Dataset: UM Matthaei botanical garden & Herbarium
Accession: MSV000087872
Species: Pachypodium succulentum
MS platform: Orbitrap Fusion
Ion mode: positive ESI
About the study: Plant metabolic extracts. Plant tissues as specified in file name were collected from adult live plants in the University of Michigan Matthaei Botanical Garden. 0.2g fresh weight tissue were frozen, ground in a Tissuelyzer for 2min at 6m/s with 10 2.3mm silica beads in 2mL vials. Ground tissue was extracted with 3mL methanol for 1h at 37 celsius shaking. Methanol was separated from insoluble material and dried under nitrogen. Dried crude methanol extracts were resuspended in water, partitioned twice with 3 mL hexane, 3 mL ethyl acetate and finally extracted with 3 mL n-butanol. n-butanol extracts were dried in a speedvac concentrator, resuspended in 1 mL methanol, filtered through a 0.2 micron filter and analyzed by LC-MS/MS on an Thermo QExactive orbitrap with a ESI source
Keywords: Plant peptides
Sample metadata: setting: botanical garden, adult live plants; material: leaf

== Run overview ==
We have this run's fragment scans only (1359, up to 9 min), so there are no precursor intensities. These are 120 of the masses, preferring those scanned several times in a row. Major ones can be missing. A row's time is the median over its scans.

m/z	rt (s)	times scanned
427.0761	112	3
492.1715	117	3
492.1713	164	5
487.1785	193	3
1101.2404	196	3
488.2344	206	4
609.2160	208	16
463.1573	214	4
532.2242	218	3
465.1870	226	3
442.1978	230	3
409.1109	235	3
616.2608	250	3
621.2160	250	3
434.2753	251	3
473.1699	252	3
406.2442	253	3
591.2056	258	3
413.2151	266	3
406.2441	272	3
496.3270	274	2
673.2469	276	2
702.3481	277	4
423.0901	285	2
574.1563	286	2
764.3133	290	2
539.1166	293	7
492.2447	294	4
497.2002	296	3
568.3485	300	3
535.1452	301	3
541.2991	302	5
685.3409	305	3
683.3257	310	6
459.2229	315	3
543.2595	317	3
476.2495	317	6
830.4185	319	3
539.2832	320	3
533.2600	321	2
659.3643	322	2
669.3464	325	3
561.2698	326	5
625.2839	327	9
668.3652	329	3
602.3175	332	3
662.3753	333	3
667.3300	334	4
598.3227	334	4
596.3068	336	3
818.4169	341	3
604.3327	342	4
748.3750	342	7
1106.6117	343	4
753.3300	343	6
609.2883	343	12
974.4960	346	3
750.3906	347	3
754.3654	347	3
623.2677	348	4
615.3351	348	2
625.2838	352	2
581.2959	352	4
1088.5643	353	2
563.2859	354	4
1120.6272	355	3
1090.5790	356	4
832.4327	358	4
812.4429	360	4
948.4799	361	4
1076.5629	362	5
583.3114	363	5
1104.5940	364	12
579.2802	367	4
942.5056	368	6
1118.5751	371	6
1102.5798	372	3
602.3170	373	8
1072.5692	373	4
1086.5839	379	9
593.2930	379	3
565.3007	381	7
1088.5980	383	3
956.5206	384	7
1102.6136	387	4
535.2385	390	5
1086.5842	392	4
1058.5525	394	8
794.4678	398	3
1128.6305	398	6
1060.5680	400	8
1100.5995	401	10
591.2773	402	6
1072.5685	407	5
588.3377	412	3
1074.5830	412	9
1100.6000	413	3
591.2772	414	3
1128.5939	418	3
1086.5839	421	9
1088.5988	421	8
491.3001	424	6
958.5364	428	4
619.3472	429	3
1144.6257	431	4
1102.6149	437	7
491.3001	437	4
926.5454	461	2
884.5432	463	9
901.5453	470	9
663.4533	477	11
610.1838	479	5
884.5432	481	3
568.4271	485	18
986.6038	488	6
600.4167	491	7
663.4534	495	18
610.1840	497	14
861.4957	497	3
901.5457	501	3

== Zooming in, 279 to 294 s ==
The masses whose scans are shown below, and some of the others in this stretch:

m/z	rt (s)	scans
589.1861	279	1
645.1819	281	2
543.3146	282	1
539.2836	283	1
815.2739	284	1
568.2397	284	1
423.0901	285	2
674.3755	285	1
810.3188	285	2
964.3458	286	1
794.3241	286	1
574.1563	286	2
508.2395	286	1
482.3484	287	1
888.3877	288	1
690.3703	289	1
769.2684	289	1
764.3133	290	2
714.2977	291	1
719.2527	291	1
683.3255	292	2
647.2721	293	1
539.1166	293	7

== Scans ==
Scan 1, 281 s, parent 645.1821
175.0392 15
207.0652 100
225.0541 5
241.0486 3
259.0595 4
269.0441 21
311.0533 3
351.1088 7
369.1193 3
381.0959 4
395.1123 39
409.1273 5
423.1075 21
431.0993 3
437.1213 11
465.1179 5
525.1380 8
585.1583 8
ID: Candidate ion formulas, none certain: C31H33O15+ 0.83. The first would be C31H32O15 as [M+H]+. Assuming C31H33O15+: assigned product ions: 585.1583 C29H29O13+, 525.1380 C27H25O11+, 465.1179 C25H21O9+, 437.1213 C24H21O8+, 423.1075 C23H19O8+, 409.1273 C23H21O7+, 395.1123 C22H19O7+, 381.0959 C21H17O7+, 351.1088 C17H19O8+, 269.0441 C15H9O5+, 225.0541 C14H9O3+, 207.0652 C11H11O4+, 175.0392 C10H7O3+.

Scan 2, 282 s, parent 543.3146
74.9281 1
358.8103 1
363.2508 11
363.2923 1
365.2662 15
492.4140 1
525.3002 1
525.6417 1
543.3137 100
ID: Ion formula probably C26H48NaO10+. A better scan would help confirm this. (p = 0.74).
Peaks: 543.3137 = C26H48NaO10+ (precursor); 365.2662 = C20H38NaO4+; 363.2508 = C20H36NaO4+

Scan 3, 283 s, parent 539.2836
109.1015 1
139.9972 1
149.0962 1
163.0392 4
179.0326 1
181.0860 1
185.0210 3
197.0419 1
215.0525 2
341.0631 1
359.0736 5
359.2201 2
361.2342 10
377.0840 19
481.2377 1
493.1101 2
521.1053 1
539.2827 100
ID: Ion formula probably C28H43O10+. A better scan would help confirm this.

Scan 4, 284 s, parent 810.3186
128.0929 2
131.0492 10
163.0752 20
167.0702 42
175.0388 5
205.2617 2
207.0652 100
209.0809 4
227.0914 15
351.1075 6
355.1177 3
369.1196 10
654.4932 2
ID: Likely formula C38H48O18 ([M+NH4]+, ion C38H52NO18+). (p = 0.86).
Peaks: 369.1196 = C17H21O9+; 351.1075 = C17H19O8+; 227.0914 = C11H15O5+; 207.0652 = C11H11O4+; 175.0388 = C10H7O3+; 167.0702 = C9H11O3+; 163.0752 = C10H11O2+; 131.0492 = C9H7O+

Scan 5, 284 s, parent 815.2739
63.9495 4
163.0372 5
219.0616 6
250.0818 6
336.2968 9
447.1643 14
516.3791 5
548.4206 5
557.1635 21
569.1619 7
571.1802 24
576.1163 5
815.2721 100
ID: Elutes with scan 4, and the two masses fit one molecule, C38H48O18, as [M+NH4]+ there and [M+Na]+ here. So this ion is probably C38H48NaO18+.
Peaks: 815.2721 = C38H48NaO18+ (precursor); 569.1619 = C27H30NaO12+; 250.0818 = C11H15NaO5+•; 163.0372 = C7H8NaO3+

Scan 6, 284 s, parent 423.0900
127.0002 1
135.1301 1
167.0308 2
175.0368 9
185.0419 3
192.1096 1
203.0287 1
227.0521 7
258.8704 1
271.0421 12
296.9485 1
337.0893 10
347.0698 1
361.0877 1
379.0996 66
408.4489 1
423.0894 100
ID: Likely formula C17H20O11 ([M+Na]+, ion C17H20NaO11+). (p = 0.99).
Peaks: 423.0894 = C17H20NaO11+ (precursor); 379.0996 = C16H20NaO9+ loss of CO2; 337.0893 = C14H18NaO8+ loss of C3H2O3; 271.0421 = C9H12NaO8+; 227.0521 = C8H12NaO6+; 185.0419 = C6H10NaO5+; 175.0368 = C8H8NaO3+
Candidates for C17H20O11 [M+Na]+, with the chance of each: COC(=O)c1ccccc1OC1OC(COC(=O)CC(=O)O)C(O)C(O)C1O (in silico), p=21%; other, p=79%

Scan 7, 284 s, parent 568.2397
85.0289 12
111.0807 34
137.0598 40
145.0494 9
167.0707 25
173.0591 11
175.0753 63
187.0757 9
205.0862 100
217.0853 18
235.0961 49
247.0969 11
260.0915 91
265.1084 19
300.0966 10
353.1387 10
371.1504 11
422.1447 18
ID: The ion is C27H38NO12+. (p = 1.00).
Peaks: 422.1447 = C20H24NO9+; 371.1504 = C21H23O6+; 265.1084 = C14H17O5+; 260.0915 = C14H14NO4+; 247.0969 = C14H15O4+; 235.0961 = C13H15O4+; 217.0853 = C13H13O3+; 205.0862 = C12H13O3+; 187.0757 = C12H11O2+; 175.0753 = C11H11O2+; 173.0591 = C11H9O2+; 167.0707 = C9H11O3+; 145.0494 = C6H9O4+; 137.0598 = C8H9O2+; 111.0807 = C7H11O+; 85.0289 = C4H5O2+

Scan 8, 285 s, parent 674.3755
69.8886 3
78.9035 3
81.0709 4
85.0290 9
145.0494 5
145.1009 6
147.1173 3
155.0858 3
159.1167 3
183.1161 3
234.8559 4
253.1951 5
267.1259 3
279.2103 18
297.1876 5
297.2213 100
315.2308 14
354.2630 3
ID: Tentatively Carumbelloside I, CC(=O)C1CCC2(O)C3CC=C4CC(OC5OC(COC6OC(CO)C(O)C(O)C6O)C(O)C(O)C5O)CCC4(C)C3CCC12C or a related isomer (C33H52O13, [M+NH4]+). (p = 0.51).
Peaks: 315.2308 = C21H31O2+; 297.2213 = C21H29O+; 279.2103 = C21H27+; 253.1951 = C19H25+; 145.1009 = C11H13+; 145.0494 = C6H9O4+; 85.0290 = C4H5O2+
Candidates for C33H52O13 [M+NH4]+, with the chance of each: Carumbelloside I, CC(=O)C1CCC2(O)C3CC=C4CC(OC5OC(COC6OC(CO)C(O)C(O)C6O)C(O)C(O)C5O)CCC4(C)C3CCC12C, p=18%; CC(=O)C1CCC2(O)C3CC=C4CC(OC5OC(CO)C(OC6OC(CO)C(O)C(O)C6O)C(O)C5O)CCC4(C)C3CCC12C, p=16%; other, p=66%

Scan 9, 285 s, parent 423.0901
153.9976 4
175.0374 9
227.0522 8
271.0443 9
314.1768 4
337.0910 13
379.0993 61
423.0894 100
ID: Likely formula C17H20O11 ([M+Na]+, ion C17H20NaO11+). (p = 0.99). Class: Organooxygen compounds.
Peaks: 423.0894 = C17H20NaO11+ (precursor); 379.0993 = C16H20NaO9+ loss of CO2; 271.0443 = C11H11O8+; 227.0522 = C8H12NaO6+; 175.0374 = C8H8NaO3+
Candidates for C17H20O11 [M+Na]+, with the chance of each: COC(=O)c1ccccc1OC1OC(COC(=O)CC(=O)O)C(O)C(O)C1O (in silico), p=21%; other, p=79%

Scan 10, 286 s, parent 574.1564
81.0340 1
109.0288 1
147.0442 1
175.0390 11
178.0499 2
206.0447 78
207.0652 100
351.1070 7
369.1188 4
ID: Likely formula C27H27NO13 ([M+H]+, ion C27H28NO13+). (p = 0.98).
Peaks: 351.1070 = C17H19O8+; 207.0652 = C11H11O4+; 206.0447 = C10H8NO4+; 175.0390 = C10H7O3+

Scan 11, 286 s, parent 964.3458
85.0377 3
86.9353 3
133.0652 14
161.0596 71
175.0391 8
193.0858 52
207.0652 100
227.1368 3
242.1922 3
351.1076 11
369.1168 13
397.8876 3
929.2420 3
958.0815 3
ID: Ion formula probably C45H58NO22+. This ion alone may not settle the call. (p = 0.50).
Peaks: 369.1168 = C17H21O9+; 351.1076 = C17H19O8+; 207.0652 = C11H11O4+; 193.0858 = C11H13O3+; 175.0391 = C10H7O3+; 161.0596 = C10H9O2+; 133.0652 = C9H9O+

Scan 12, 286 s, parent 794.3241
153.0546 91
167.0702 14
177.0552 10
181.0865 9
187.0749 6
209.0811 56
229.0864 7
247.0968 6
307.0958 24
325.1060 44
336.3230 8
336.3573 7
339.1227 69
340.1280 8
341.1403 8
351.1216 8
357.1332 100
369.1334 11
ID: Tentatively COc1cc(C(O)C(CO)Oc2c(OC)cc(C3OC(c4cc(OC)c(O)c(OC)c4)C4COCC34)cc2OC)ccc1OC1OC(CO)C(O)C(O)C1O or a related isomer (C38H48O17, [M+NH4]+). (p = 0.51).
Peaks: 369.1334 = C21H21O6+; 357.1332 = C20H21O6+; 351.1216 = C21H19O5+; 341.1403 = C20H21O5+; 339.1227 = C20H19O5+; 325.1060 = C19H17O5+; 307.0958 = C19H15O4+; 247.0968 = C14H15O4+; 229.0864 = C14H13O3+; 209.0811 = C11H13O4+; 187.0749 = C12H11O2+; 181.0865 = C10H13O3+; 177.0552 = C10H9O3+; 167.0702 = C9H11O3+; 153.0546 = C8H9O3+

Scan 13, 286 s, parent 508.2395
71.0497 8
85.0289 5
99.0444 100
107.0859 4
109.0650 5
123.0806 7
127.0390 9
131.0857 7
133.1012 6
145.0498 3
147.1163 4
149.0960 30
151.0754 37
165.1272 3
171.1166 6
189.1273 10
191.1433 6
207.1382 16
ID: Likely formula C22H34O12 ([M+NH4]+, ion C22H38NO12+). (p = 0.98).
Peaks: 207.1382 = C13H19O2+; 191.1433 = C13H19O+; 189.1273 = C13H17O+; 171.1166 = C13H15+; 151.0754 = C9H11O2+; 149.0960 = C10H13O+; 133.1012 = C10H13+; 131.0857 = C10H11+; 127.0390 = C6H7O3+; 123.0806 = C8H11O+; 109.0650 = C7H9O+; 99.0444 = C5H7O2+; 85.0289 = C4H5O2+; 71.0497 = C4H7O+

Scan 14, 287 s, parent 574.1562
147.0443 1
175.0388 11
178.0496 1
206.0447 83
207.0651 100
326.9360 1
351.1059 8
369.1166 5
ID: Likely formula C27H27NO13 ([M+H]+, ion C27H28NO13+). (p = 0.98).
Peaks: 369.1166 = C17H21O9+; 207.0651 = C11H11O4+; 206.0447 = C10H8NO4+; 175.0388 = C10H7O3+

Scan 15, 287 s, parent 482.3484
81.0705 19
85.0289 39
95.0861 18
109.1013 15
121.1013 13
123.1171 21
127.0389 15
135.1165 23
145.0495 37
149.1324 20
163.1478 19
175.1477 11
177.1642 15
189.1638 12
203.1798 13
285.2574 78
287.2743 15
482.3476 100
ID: Likely formula C27H44O6 ([M+NH4]+, ion C27H48NO6+). (p = 0.79).
Peaks: 482.3476 = C27H48NO6+ (precursor); 287.2743 = C21H35+; 285.2574 = C21H33+; 203.1798 = C15H23+; 189.1638 = C14H21+; 177.1642 = C13H21+; 175.1477 = C13H19+; 163.1478 = C12H19+; 149.1324 = C11H17+; 145.0495 = C6H9O4+; 135.1165 = C10H15+; 127.0389 = C6H7O3+; 123.1171 = C9H15+; 121.1013 = C9H13+; 109.1013 = C8H13+; 95.0861 = C7H11+; 85.0289 = C4H5O2+; 81.0705 = C6H9+

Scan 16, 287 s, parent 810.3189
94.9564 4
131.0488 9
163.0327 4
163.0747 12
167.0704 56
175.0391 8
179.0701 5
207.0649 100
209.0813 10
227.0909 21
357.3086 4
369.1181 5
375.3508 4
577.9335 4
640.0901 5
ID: Likely formula C38H48O18 ([M+NH4]+, ion C38H52NO18+). (p = 0.86).
Peaks: 369.1181 = C17H21O9+; 227.0909 = C11H15O5+; 209.0813 = C11H13O4+; 207.0649 = C11H11O4+; 179.0701 = C10H11O3+; 175.0391 = C10H7O3+; 167.0704 = C9H11O3+; 163.0747 = C10H11O2+; 131.0488 = C9H7O+

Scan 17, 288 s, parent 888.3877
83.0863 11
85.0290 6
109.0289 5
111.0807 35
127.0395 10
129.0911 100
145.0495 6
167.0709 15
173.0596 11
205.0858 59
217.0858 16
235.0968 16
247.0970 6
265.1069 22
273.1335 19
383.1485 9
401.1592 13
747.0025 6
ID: Low-mass fragments fit 129.0911 C7H13O2+, 127.0395 C6H7O3+, 111.0807 C7H11O+, 85.0290 C4H5O2+, 83.0863 C6H11+.

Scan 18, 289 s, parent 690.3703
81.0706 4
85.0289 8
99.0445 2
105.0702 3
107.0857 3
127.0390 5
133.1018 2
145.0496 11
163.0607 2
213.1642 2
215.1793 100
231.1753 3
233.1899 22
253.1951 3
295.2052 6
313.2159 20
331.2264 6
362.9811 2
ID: Likely formula C33H52O14 ([M+NH4]+, ion C33H56NO14+). (p = 0.98).
Peaks: 331.2264 = C21H31O3+; 313.2159 = C21H29O2+; 295.2052 = C21H27O+; 233.1899 = C16H25O+; 215.1793 = C16H23+; 145.0496 = C6H9O4+; 127.0390 = C6H7O3+; 85.0289 = C4H5O2+; 81.0706 = C6H9+

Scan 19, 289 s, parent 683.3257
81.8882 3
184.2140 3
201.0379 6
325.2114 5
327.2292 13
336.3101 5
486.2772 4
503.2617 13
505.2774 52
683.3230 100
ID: Likely formula C32H52O14 ([M+Na]+, ion C32H52NaO14+). (p = 0.81). Class: Prenol lipids.
Peaks: 683.3230 = C32H52NaO14+ (precursor); 505.2774 = C26H42NaO8+; 503.2617 = C26H40NaO8+; 327.2292 = C20H32NaO2+; 201.0379 = C6H10NaO6+

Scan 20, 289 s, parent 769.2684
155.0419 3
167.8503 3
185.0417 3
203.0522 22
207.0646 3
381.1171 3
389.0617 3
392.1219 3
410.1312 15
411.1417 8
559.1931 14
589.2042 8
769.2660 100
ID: Likely formula C37H46O16 ([M+Na]+, ion C37H46NaO16+). (p = 0.96).
Peaks: 769.2660 = C37H46NaO16+ (precursor); 589.2042 = C31H34NaO10+; 559.1931 = C30H32NaO9+; 411.1417 = C21H24NaO7+; 410.1312 = C30H18O2+•; 207.0646 = C11H11O4+; 203.0522 = C6H12NaO6+; 185.0417 = C6H10NaO5+

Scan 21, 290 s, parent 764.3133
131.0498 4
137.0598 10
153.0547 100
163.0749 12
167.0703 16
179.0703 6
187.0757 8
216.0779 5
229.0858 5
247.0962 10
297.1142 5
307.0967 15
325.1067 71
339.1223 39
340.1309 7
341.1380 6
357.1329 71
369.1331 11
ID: Comes out with scan 20, and together they fit one molecule, C37H46O16, as [M+Na]+ there and [M+NH4]+ here. That would make the ion C37H50NO16+.
Peaks: 369.1331 = C21H21O6+; 357.1329 = C20H21O6+; 341.1380 = C20H21O5+; 339.1223 = C20H19O5+; 325.1067 = C19H17O5+; 307.0967 = C19H15O4+; 247.0962 = C14H15O4+; 229.0858 = C14H13O3+; 187.0757 = C12H11O2+; 179.0703 = C10H11O3+; 167.0703 = C9H11O3+; 163.0749 = C10H11O2+; 153.0547 = C8H9O3+; 137.0598 = C8H9O2+; 131.0498 = C9H7O+
Candidates for C37H46O16 [M+NH4]+, with the chance of each: COc1cc(C(O)C(CO)Oc2c(OC)cc(C3Oc4c(OC)cc(C=CCO)cc4C3COC3OC(CO)C(O)C(O)C3O)cc2OC)ccc1O, p=12%; COc1cc(C(O)C(CO)Oc2c(OC)cc(C3Oc4c(OC)cc(C=CCO)cc4C3CO)cc2OC)ccc1OC1OC(CO)C(O)C(O)C1O (in silico), p=3%; other, p=85%

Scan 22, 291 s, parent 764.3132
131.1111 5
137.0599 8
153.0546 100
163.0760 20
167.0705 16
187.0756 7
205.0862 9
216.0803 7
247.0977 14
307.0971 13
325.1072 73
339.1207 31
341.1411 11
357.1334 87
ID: Appears at about the same time as scan 20, and together they fit one molecule, C37H46O16, as [M+Na]+ there and [M+NH4]+ here. That would make the ion C37H50NO16+.
Peaks: 357.1334 = C20H21O6+; 341.1411 = C23H19NO2+•; 325.1072 = C19H17O5+; 307.0971 = C19H15O4+; 247.0977 = C14H15O4+; 216.0803 = C16H10N+; 205.0862 = C12H13O3+; 187.0756 = C12H11O2+; 167.0705 = C9H11O3+; 163.0760 = C10H11O2+; 153.0546 = C8H9O3+; 137.0599 = C8H9O2+
Candidates for C37H46O16 [M+NH4]+, with the chance of each: COc1cc(C(O)C(CO)Oc2c(OC)cc(C3Oc4c(OC)cc(C=CCO)cc4C3COC3OC(CO)C(O)C(O)C3O)cc2OC)ccc1O, p=12%; COc1cc(C(O)C(CO)Oc2c(OC)cc(C3Oc4c(OC)cc(C=CCO)cc4C3CO)cc2OC)ccc1OC1OC(CO)C(O)C(O)C1O (in silico), p=3%; other, p=85%

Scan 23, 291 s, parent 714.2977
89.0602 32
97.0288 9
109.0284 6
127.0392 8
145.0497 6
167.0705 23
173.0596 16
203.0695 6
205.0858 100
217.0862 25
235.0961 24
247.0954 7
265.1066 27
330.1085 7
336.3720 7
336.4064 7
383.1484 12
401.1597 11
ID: Likely formula C33H44O16 ([M+NH4]+, ion C33H48NO16+). (p = 0.99).
Peaks: 401.1597 = C22H25O7+; 383.1484 = C22H23O6+; 265.1066 = C14H17O5+; 235.0961 = C13H15O4+; 217.0862 = C13H13O3+; 205.0858 = C12H13O3+; 203.0695 = C12H11O3+; 173.0596 = C11H9O2+; 167.0705 = C9H11O3+; 145.0497 = C6H9O4+; 127.0392 = C6H7O3+; 109.0284 = C6H5O2+; 97.0288 = C5H5O2+; 89.0602 = C4H9O2+

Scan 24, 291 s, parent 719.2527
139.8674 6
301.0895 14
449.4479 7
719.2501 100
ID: Comes out with scan 23, and the two masses fit one molecule, C33H44O16, as [M+NH4]+ there and [M+Na]+ here. That would make the ion C33H44NaO16+.
Peaks: 719.2501 = C33H44NaO16+ (precursor); 301.0895 = C11H18NaO8+

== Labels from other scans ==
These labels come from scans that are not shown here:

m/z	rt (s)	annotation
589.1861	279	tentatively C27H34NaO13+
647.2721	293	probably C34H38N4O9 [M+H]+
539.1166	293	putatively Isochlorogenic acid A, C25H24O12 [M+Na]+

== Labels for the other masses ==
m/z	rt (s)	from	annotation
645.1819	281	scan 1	unknown
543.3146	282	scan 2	tentatively C26H48NaO10+
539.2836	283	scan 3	tentatively C28H43O10+
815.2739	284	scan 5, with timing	probably [M+Na]+ of the molecule that gives 810.3188 (C38H48O18)
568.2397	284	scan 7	C27H38NO12+
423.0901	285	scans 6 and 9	probably C17H20O11 [M+Na]+
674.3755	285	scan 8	tentatively Carumbelloside I or an isomer, C33H52O13 [M+NH4]+
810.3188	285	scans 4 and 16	probably C38H48O18 [M+NH4]+
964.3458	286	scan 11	tentatively C45H58NO22+
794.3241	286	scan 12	tentatively COc1cc(C(O)C(CO)Oc2c(OC)cc(C3OC(c4cc(OC)c(O)c(OC)c4)C4COCC34)cc2OC)ccc1OC1OC(CO)C(O)C(O)C1O or an isomer, C38H48O17 [M+NH4]+
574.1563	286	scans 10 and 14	probably C27H27NO13 [M+H]+
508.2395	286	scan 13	probably C22H34O12 [M+NH4]+
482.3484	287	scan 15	probably C27H44O6 [M+NH4]+
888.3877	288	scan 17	unknown
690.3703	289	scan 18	probably C33H52O14 [M+NH4]+
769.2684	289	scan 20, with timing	probably [M+Na]+ of the molecule that gives 764.3133 (C37H46O16)
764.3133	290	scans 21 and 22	probably C37H46O16 [M+NH4]+
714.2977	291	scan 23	probably C33H44O16 [M+NH4]+
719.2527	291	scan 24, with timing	probably [M+Na]+ of the molecule that gives 714.2977 (C33H44O16)
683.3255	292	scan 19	probably C32H52O14 [M+Na]+

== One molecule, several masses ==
- At 285 s, 2 masses probably come from one molecule, C38H48O18: 810.3188 [M+NH4]+ and 815.2739 [M+Na]+.
- At 290 s, 2 masses probably come from one molecule, C37H46O16: 764.3133 [M+NH4]+ and 769.2684 [M+Na]+.
- At 291 s, 2 masses probably come from one molecule, C33H44O16: 714.2977 [M+NH4]+ and 719.2527 [M+Na]+.